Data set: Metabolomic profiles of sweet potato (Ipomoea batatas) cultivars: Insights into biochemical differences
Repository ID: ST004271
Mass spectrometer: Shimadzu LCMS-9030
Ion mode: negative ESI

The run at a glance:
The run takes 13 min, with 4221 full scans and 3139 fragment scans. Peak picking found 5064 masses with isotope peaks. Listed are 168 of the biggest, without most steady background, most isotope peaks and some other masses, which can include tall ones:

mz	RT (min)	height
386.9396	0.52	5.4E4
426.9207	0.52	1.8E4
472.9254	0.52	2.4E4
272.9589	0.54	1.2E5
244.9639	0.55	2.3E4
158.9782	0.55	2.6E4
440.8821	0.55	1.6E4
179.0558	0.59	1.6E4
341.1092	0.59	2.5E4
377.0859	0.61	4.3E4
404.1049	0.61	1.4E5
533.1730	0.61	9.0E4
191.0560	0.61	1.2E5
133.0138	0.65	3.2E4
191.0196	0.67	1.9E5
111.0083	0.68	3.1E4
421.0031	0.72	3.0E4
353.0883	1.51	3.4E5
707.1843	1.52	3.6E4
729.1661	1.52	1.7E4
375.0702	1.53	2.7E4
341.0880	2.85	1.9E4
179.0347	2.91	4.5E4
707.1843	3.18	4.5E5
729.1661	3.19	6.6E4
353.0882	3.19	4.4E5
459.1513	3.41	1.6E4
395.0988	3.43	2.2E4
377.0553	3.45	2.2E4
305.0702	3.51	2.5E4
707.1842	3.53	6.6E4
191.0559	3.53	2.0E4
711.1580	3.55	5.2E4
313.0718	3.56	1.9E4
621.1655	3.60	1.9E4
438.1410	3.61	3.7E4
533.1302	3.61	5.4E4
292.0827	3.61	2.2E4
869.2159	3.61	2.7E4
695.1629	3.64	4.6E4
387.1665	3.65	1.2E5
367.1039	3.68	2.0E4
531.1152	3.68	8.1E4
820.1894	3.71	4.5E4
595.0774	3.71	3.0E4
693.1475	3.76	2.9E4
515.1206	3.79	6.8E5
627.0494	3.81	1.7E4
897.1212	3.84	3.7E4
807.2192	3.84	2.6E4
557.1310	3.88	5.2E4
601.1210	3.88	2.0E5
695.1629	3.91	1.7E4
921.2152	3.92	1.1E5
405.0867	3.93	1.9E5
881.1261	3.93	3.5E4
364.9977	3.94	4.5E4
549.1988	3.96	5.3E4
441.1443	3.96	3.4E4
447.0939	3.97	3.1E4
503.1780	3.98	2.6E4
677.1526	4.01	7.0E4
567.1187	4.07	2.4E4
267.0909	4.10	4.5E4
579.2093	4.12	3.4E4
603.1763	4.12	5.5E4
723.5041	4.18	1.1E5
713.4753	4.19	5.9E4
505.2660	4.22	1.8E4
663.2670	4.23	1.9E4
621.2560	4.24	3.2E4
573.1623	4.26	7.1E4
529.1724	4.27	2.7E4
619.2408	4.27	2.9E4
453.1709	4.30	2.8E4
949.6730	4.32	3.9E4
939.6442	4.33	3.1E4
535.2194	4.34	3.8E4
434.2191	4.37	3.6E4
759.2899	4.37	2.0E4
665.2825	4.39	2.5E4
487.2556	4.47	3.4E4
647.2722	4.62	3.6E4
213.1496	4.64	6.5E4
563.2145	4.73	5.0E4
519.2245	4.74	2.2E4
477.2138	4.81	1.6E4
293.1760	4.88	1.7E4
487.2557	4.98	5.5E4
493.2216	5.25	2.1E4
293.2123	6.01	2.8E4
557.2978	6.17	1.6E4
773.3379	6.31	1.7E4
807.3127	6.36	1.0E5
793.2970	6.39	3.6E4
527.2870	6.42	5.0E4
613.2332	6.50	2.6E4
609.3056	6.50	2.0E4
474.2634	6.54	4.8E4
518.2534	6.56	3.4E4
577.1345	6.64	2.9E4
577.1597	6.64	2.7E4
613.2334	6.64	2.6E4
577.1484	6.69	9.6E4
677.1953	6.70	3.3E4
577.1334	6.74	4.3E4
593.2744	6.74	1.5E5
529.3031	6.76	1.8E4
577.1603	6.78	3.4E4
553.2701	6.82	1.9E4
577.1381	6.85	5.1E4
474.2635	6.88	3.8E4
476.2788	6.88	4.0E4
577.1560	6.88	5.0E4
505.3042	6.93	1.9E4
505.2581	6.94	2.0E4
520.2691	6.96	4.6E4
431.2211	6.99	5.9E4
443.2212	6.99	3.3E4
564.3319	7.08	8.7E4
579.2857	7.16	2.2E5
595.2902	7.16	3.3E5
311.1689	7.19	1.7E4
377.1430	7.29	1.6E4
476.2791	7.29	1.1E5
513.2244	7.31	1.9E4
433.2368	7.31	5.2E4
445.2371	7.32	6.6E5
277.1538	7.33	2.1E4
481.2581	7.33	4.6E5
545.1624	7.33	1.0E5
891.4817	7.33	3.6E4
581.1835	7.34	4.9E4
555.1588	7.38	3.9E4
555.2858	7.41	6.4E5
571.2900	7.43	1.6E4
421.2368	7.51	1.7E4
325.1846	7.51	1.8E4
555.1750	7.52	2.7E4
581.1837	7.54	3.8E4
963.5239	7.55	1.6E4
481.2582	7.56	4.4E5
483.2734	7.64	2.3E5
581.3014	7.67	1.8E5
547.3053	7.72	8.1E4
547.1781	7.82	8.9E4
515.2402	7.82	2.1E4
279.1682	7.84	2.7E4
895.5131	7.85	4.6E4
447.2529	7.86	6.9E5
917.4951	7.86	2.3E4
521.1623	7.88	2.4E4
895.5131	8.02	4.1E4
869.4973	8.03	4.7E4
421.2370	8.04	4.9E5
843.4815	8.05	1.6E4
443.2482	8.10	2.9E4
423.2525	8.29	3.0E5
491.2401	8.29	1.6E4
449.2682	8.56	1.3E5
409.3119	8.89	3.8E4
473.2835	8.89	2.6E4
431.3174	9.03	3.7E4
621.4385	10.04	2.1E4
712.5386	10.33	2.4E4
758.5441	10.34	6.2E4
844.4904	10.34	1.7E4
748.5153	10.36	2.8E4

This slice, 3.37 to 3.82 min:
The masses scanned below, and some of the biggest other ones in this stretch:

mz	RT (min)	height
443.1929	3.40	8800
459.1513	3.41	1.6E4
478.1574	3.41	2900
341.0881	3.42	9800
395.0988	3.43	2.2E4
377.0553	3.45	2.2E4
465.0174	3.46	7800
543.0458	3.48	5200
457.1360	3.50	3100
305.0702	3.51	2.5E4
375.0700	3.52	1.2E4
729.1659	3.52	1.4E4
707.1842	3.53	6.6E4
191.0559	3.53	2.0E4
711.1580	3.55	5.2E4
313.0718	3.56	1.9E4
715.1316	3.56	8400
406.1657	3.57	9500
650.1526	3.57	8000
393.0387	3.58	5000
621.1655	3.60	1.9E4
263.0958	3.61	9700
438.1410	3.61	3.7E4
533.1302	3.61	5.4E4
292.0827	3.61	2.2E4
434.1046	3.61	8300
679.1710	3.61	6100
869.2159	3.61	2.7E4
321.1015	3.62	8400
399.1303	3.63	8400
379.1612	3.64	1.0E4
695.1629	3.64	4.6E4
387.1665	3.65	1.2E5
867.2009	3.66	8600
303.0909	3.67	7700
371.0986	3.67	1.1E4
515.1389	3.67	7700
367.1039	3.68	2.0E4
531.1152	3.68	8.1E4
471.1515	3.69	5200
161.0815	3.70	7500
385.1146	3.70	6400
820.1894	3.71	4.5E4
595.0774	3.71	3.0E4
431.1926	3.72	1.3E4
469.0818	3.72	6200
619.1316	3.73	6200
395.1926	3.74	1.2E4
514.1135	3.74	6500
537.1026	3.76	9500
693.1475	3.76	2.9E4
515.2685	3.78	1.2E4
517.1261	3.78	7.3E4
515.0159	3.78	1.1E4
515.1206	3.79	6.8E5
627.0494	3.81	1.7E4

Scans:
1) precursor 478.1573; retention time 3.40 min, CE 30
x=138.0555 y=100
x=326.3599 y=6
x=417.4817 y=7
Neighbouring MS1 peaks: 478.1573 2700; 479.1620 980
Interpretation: Ion formula probably C19H28NO13-. (p = 0.58).
Peak assignments:
  138.0555: C7H8NO2-

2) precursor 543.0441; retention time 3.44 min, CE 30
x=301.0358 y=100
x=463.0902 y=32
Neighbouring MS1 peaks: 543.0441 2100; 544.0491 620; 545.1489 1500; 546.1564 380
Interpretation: Ion C21H19O15S-, likely [M-H]- of C21H20O15S; structure open. (p = 0.99). Likely class: Flavonoids.
Peak assignments:
  301.0358: C15H9O7-

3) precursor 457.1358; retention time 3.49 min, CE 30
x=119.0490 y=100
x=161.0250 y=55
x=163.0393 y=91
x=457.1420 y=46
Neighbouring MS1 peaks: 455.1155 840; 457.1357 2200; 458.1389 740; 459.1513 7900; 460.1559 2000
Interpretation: Ion C20H25O12-, likely [M-H]- of C20H26O12; structure open. (p = 0.96).
Peak assignments:
  163.0393: C9H7O3-
  161.0250: C9H5O3-
  119.0490: C8H7O-
Chance of each structure for C20H26O12 [M-H]-:
  p-Coumaric acid 4-[apiosyl-(1->2)-glucoside], O=C(O)C=Cc1ccc(OC2OC(CO)C(O)C(O)C2OC2OCC(O)(CO)C2O)cc1 (0.13)
  O=C(C=Cc1ccc(O)cc1)OC1OC(COC2OCC(O)(CO)C2O)C(O)C(O)C1O (in silico) (0.03)
  other (0.84)

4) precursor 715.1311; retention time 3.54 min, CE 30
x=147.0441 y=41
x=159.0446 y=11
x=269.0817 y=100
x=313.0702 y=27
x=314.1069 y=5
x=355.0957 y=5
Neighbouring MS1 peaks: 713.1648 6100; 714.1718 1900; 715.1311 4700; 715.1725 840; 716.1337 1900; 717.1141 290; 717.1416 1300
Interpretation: Composition C36H27O16-; not identified further. (p = 0.99).
Peak assignments:
  355.0957: C23H15O4-
  313.0702: C17H13O6-
  269.0817: C16H13O4-
  159.0446: C10H7O2-
  147.0441: C9H7O2-
Chance of each structure for C18H14O8 [2M-H]-:
  Phellinsin A, O=C1OC(c2ccc(O)c(O)c2)C(C(=O)O)C1=Cc1ccc(O)c(O)c1 (0.21)
  O=C(O)C=Cc1ccc(O)c(O)c1C(=Cc1ccc(O)c(O)c1)C(=O)O (0.12)
  O=C1OC(c2ccc(O)c(O)c2)C2C(=O)OC(c3ccc(O)c(O)c3)C12 (0.07)
  Przewalskinic acid A, O=C(O)C=Cc1ccc(O)c2c1C(C(=O)O)C(c1ccc(O)c(O)c1)O2 (0.06)
  other (0.54)

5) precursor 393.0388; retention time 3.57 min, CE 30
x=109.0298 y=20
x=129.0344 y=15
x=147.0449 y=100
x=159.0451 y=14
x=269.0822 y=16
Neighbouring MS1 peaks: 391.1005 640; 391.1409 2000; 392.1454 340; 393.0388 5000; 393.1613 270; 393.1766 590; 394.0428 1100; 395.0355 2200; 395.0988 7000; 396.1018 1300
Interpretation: Likely O=C1OC(c2ccc(O)c(O)c2)C2C(=O)OC(c3ccc(O)c(O)c3)C12 (C18H14O8, [M+Cl]-). (p = 0.81).
Peak assignments:
  269.0822: C16H13O4-
  159.0451: C10H7O2-
  147.0449: C9H7O2-
  129.0344: C9H5O-
  109.0298: C6H5O2- (*c1ccc(O)c(O)c1)
Chance of each structure for C18H14O8 [M+Cl]-:
  O=C1OC(c2ccc(O)c(O)c2)C2C(=O)OC(c3ccc(O)c(O)c3)C12 (0.81)
  other (0.19)

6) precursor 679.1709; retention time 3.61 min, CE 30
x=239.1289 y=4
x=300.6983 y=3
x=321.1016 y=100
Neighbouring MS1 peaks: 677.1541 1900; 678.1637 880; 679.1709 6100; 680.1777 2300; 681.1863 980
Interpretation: Formula candidates: C34H31O15- 0.34. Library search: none.

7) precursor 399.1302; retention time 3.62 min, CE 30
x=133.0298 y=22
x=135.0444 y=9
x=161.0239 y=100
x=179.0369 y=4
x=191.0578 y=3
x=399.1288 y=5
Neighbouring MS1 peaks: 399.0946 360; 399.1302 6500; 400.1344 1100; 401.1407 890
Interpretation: Ion C18H23O10-, likely [M-H]- of C18H24O10; structure open. (p = 0.98).
Peak assignments:
  399.1288: C18H23O10- (precursor)
  161.0239: C9H5O3-
  135.0444: C8H7O2-
  133.0298: C8H5O2-

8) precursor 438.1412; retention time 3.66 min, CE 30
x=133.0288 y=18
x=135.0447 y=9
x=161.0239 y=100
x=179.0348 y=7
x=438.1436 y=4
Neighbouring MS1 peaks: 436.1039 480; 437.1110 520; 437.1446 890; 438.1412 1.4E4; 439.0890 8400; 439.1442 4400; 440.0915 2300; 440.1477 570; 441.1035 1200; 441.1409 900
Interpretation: Best formula C20H25NO10 as [M-H]-; not identified further.
Peak assignments:
  438.1436: C20H24NO10- (precursor)
  179.0348: C9H7O4-
  161.0239: C9H5O3-
  135.0447: C8H7O2-
  133.0288: C8H5O2-

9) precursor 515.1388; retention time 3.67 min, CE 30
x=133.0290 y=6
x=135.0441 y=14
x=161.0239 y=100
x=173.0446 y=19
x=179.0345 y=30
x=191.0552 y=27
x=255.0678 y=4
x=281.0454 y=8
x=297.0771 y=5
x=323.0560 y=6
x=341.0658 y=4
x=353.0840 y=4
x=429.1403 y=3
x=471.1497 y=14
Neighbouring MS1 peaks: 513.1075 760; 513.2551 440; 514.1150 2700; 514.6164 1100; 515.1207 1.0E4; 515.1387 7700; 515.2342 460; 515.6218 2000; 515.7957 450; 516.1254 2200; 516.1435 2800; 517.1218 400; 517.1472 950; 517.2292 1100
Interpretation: Ion C22H27O14-, likely [M-H]- of C22H28O14; structure open. This scan alone may not settle the call. (p = 0.73) The spectrum may be mixed.
Peak assignments:
  471.1497: C21H27O12- (loss of CO2)
  281.0454: C16H9O5-
  191.0552: C7H11O6-
  179.0345: C9H7O4-
  173.0446: C7H9O5-
  161.0239: C9H5O3-
  135.0441: C8H7O2-
  133.0290: C8H5O2-

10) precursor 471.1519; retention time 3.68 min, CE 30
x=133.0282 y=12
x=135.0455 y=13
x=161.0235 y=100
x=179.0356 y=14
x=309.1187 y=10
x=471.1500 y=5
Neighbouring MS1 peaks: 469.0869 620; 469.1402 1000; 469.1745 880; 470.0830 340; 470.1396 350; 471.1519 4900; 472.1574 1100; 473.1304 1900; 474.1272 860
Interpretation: Ion C21H27O12-, likely [M-H]- of C21H28O12; structure open. (p = 0.97).
Peak assignments:
  471.1500: C21H27O12- (precursor)
  309.1187: C12H21O9-
  179.0356: C9H7O4-
  161.0235: C9H5O3-
  135.0455: C8H7O2-

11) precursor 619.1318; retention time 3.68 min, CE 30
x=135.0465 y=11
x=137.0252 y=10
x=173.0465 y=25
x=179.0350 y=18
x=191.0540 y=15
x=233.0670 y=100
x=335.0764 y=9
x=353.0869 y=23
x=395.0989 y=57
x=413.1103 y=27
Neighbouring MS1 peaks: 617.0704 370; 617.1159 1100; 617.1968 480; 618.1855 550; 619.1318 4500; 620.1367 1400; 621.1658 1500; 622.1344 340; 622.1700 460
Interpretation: Composition C28H27O16-; not identified further. (p = 0.99).
Peak assignments:
  413.1103: C18H21O11-
  395.0989: C18H19O10-
  353.0869: C16H17O9-
  335.0764: C16H15O8-
  233.0670: C9H13O7-
  179.0350: C9H7O4-
  137.0252: C7H5O3-

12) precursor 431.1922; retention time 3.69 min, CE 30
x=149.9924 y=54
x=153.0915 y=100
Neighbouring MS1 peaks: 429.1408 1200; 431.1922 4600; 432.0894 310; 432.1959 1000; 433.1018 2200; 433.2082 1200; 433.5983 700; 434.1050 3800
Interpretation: Ion formula probably C20H31O10-. This scan alone may not settle the call. (p = 0.90).
Peak assignments:
  153.0915: C9H13O2-

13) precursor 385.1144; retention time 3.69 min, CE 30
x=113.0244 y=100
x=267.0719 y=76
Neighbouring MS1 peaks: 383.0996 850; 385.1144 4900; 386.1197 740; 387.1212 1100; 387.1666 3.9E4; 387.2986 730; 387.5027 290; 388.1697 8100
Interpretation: Ion formula probably C17H21O10-. This scan alone may not settle the call. (p = 0.87).
Peak assignments:
  267.0719: C9H15O9-
  113.0244: C5H5O3-

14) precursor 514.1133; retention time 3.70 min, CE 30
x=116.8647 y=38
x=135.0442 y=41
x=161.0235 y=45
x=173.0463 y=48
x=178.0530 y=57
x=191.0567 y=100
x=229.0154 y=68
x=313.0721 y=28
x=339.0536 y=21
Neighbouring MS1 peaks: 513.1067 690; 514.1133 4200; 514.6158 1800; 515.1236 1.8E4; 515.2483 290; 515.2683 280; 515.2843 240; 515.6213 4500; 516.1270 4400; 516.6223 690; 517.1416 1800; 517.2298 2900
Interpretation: Reads as multiply charged ion. Another ion of the same compound would help confirm this. (p = 0.90)

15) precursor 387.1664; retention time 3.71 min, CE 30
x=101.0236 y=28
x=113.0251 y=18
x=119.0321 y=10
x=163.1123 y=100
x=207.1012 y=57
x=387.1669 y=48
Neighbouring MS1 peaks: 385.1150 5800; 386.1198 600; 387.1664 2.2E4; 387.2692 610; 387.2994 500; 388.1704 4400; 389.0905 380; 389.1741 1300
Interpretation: Ion C18H27O9-, likely [M-H]- of C18H28O9; structure open. (p = 1.00).
Peak assignments:
  387.1669: C18H27O9- (precursor)
  207.1012: C12H15O3-
  163.1123: C11H15O-
  113.0251: C5H5O3-
  101.0236: C4H5O3-
Chance of each structure for C18H28O9 [M-H]-:
  12:4+3O fatty acyl hexoside, O=C(O)CC1CCC(=O)C1CC=CCCOC1OC(CO)C(O)C(O)C1O (0.07)
  beta-Glucopyranosyl-11-hydroxyjasmonic acid, CC(C=CCC1C(=O)CCC1CC(=O)O)OC1OC(CO)C(O)C(O)C1O (0.05)
  CC=CC(CC1C(=O)CCC1CC(=O)O)OC1OC(CO)C(O)C(O)C1O (0.04)
  other (0.84)

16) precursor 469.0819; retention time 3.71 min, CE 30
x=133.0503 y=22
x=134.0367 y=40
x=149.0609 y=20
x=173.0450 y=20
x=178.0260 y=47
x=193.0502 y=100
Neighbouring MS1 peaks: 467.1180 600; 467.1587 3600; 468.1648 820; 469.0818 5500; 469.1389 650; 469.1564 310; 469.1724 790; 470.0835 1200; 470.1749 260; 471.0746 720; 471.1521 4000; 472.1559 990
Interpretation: Formula candidates: C20H21O11S- 0.69; C16H21O16- 0.29. The first would be C20H22O11S as [M-H]-. If C20H21O11S-: fragment formulas: 193.0502 C10H9O4-, 173.0450 C7H9O5-, 149.0609 C9H9O2-, 133.0503 C5H9O4-. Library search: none.

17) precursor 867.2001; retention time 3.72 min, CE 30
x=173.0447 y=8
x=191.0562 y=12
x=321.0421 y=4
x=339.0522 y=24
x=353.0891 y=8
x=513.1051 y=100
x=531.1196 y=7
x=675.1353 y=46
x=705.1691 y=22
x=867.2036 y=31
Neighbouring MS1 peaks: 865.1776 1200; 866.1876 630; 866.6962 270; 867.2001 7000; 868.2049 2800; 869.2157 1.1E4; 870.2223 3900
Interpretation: Ion formula probably C41H39O21-. (p = 0.60).
Peak assignments:
  867.2036: C41H39O21- (precursor)
  705.1691: C32H33O18-
  675.1353: C34H27O15-
  531.1196: C18H27O18-
  513.1051: C25H21O12-
  353.0891: C16H17O9-
  339.0522: C18H11O7-
  191.0562: C7H11O6-
  173.0447: C7H9O5-

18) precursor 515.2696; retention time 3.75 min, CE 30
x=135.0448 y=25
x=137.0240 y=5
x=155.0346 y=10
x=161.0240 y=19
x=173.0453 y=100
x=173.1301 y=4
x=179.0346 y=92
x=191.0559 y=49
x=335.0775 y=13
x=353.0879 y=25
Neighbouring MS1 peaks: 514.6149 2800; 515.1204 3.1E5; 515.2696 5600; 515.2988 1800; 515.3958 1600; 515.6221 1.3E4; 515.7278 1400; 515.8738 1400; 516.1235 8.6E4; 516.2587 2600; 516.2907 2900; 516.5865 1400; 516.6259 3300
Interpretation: Reads as multiply charged ion. Another ion of the same compound would help confirm this. (p = 0.90) The spectrum may be mixed.

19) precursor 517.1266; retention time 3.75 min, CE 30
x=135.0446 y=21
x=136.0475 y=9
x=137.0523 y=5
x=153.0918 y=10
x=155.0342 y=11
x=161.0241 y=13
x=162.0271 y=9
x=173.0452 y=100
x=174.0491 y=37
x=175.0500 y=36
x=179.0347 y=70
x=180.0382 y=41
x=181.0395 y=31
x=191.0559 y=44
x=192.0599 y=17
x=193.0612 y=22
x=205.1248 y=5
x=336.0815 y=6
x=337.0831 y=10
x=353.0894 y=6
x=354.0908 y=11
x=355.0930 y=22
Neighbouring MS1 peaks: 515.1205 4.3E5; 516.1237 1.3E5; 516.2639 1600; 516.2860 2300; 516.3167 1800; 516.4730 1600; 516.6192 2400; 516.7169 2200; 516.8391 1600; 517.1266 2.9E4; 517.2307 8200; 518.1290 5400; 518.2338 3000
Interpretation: [M-H]- of C25H24O12; probably Isochlorogenic acid A, O=C(C=Cc1ccc(O)c(O)c1)OC1CC(O)(C(=O)O)CC(OC(=O)C=Cc2ccc(O)c(O)c2)C1O or a near isomer. The selected precursor is its M+2 isotope peak. (p = 0.89)

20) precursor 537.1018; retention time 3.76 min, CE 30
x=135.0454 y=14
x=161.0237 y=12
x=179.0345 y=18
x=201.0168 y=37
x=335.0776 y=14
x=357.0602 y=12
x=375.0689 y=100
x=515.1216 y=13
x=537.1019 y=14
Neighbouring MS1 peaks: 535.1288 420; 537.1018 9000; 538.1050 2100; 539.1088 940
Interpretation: Ion formula probably C27H21O12-.

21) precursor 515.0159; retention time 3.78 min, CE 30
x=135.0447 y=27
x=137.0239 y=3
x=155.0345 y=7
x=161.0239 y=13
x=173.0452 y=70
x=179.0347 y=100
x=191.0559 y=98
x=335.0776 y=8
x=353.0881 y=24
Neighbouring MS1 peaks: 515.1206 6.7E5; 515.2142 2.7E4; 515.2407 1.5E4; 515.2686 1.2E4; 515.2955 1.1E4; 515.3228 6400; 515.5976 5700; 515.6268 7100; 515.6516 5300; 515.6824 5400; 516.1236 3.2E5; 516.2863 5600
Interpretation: Formula candidates: C19H17O13P2- 0.76. The first would be C19H18O13P2 as [M-H]-. If C19H17O13P2-: fragment formulas: 353.0881 C16H17O9-, 335.0776 C16H15O8-, 191.0559 C7H11O6-, 179.0347 C9H7O4-, 173.0452 C7H9O5-, 161.0239 C9H5O3-, 155.0345 C7H7O4-, 135.0447 C8H7O2-. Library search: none. The spectrum may be mixed.

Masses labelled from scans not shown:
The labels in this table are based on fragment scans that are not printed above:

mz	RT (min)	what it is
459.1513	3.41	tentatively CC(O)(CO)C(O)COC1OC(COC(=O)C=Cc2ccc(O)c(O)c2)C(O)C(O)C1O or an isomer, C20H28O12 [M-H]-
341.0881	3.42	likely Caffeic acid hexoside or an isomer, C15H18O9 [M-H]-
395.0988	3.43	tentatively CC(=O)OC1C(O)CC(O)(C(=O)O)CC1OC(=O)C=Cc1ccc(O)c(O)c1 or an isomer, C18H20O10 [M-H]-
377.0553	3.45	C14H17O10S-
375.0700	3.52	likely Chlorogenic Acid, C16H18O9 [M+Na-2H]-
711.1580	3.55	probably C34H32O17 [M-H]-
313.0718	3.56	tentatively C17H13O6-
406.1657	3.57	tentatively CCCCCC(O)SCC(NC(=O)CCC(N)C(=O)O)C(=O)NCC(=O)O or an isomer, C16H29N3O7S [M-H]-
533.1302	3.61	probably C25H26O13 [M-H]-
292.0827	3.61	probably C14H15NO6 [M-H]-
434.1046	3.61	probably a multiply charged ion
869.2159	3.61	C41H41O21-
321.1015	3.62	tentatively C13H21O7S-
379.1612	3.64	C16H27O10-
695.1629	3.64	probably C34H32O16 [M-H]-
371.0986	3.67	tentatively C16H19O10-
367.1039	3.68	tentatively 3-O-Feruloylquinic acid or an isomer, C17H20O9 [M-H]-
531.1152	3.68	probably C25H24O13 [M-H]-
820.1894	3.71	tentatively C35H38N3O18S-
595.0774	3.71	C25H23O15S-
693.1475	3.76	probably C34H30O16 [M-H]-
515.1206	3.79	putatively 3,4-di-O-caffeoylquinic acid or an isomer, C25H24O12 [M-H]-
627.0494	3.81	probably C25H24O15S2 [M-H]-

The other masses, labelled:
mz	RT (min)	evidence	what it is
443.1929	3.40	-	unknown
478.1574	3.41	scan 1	tentatively C19H28NO13-
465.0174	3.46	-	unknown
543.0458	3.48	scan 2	probably C21H20O15S [M-H]-
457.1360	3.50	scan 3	probably C20H26O12 [M-H]-
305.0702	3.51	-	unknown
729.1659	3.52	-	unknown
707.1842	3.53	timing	probably [2M-H]- of the molecule that gives 375.0700 (likely Chlorogenic Acid)
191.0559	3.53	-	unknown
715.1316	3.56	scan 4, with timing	probably [2M-H]- of the molecule that gives 393.0387 (C18H14O8)
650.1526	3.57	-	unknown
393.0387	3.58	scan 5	likely O=C1OC(c2ccc(O)c(O)c2)C2C(=O)OC(c3ccc(O)c(O)c3)C12, C18H14O8 [M+Cl]-
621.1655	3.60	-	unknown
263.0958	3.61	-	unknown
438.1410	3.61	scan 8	probably C20H25NO10 [M-H]-
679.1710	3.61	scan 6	unknown
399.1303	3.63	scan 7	probably C18H24O10 [M-H]-
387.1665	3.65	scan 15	probably C18H28O9 [M-H]-
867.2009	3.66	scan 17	tentatively C41H39O21-
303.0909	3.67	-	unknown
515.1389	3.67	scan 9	probably C22H28O14 [M-H]- (the spectrum may be mixed)
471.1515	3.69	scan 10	probably C21H28O12 [M-H]-
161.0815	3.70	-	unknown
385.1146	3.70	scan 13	tentatively C17H21O10-
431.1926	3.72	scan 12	tentatively C20H31O10-
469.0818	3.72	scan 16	unknown
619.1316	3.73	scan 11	C28H27O16-
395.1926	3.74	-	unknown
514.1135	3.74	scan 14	probably a multiply charged ion
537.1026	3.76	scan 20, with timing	tentatively C27H21O12-, though it may just be [M+Na-2H]- of the molecule that gives 515.1206 (putatively 3,4-di-O-caffeoylquinic acid or an isomer)
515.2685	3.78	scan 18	probably a multiply charged ion
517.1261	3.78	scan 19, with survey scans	probably an isotope peak of 515.1206
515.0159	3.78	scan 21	unknown

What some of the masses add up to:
- At 3.52 min, 2 masses probably come from one molecule, likely Chlorogenic Acid (C16H18O9): 375.0700 [M+Na-2H]- and 707.1842 [2M-H]-.
- At 3.58 min, 2 masses probably come from one molecule, likely O=C1OC(c2ccc(O)c(O)c2)C2C(=O)OC(c3ccc(O)c(O)c3)C12 (C18H14O8): 393.0387 [M+Cl]- and 715.1316 [2M-H]-.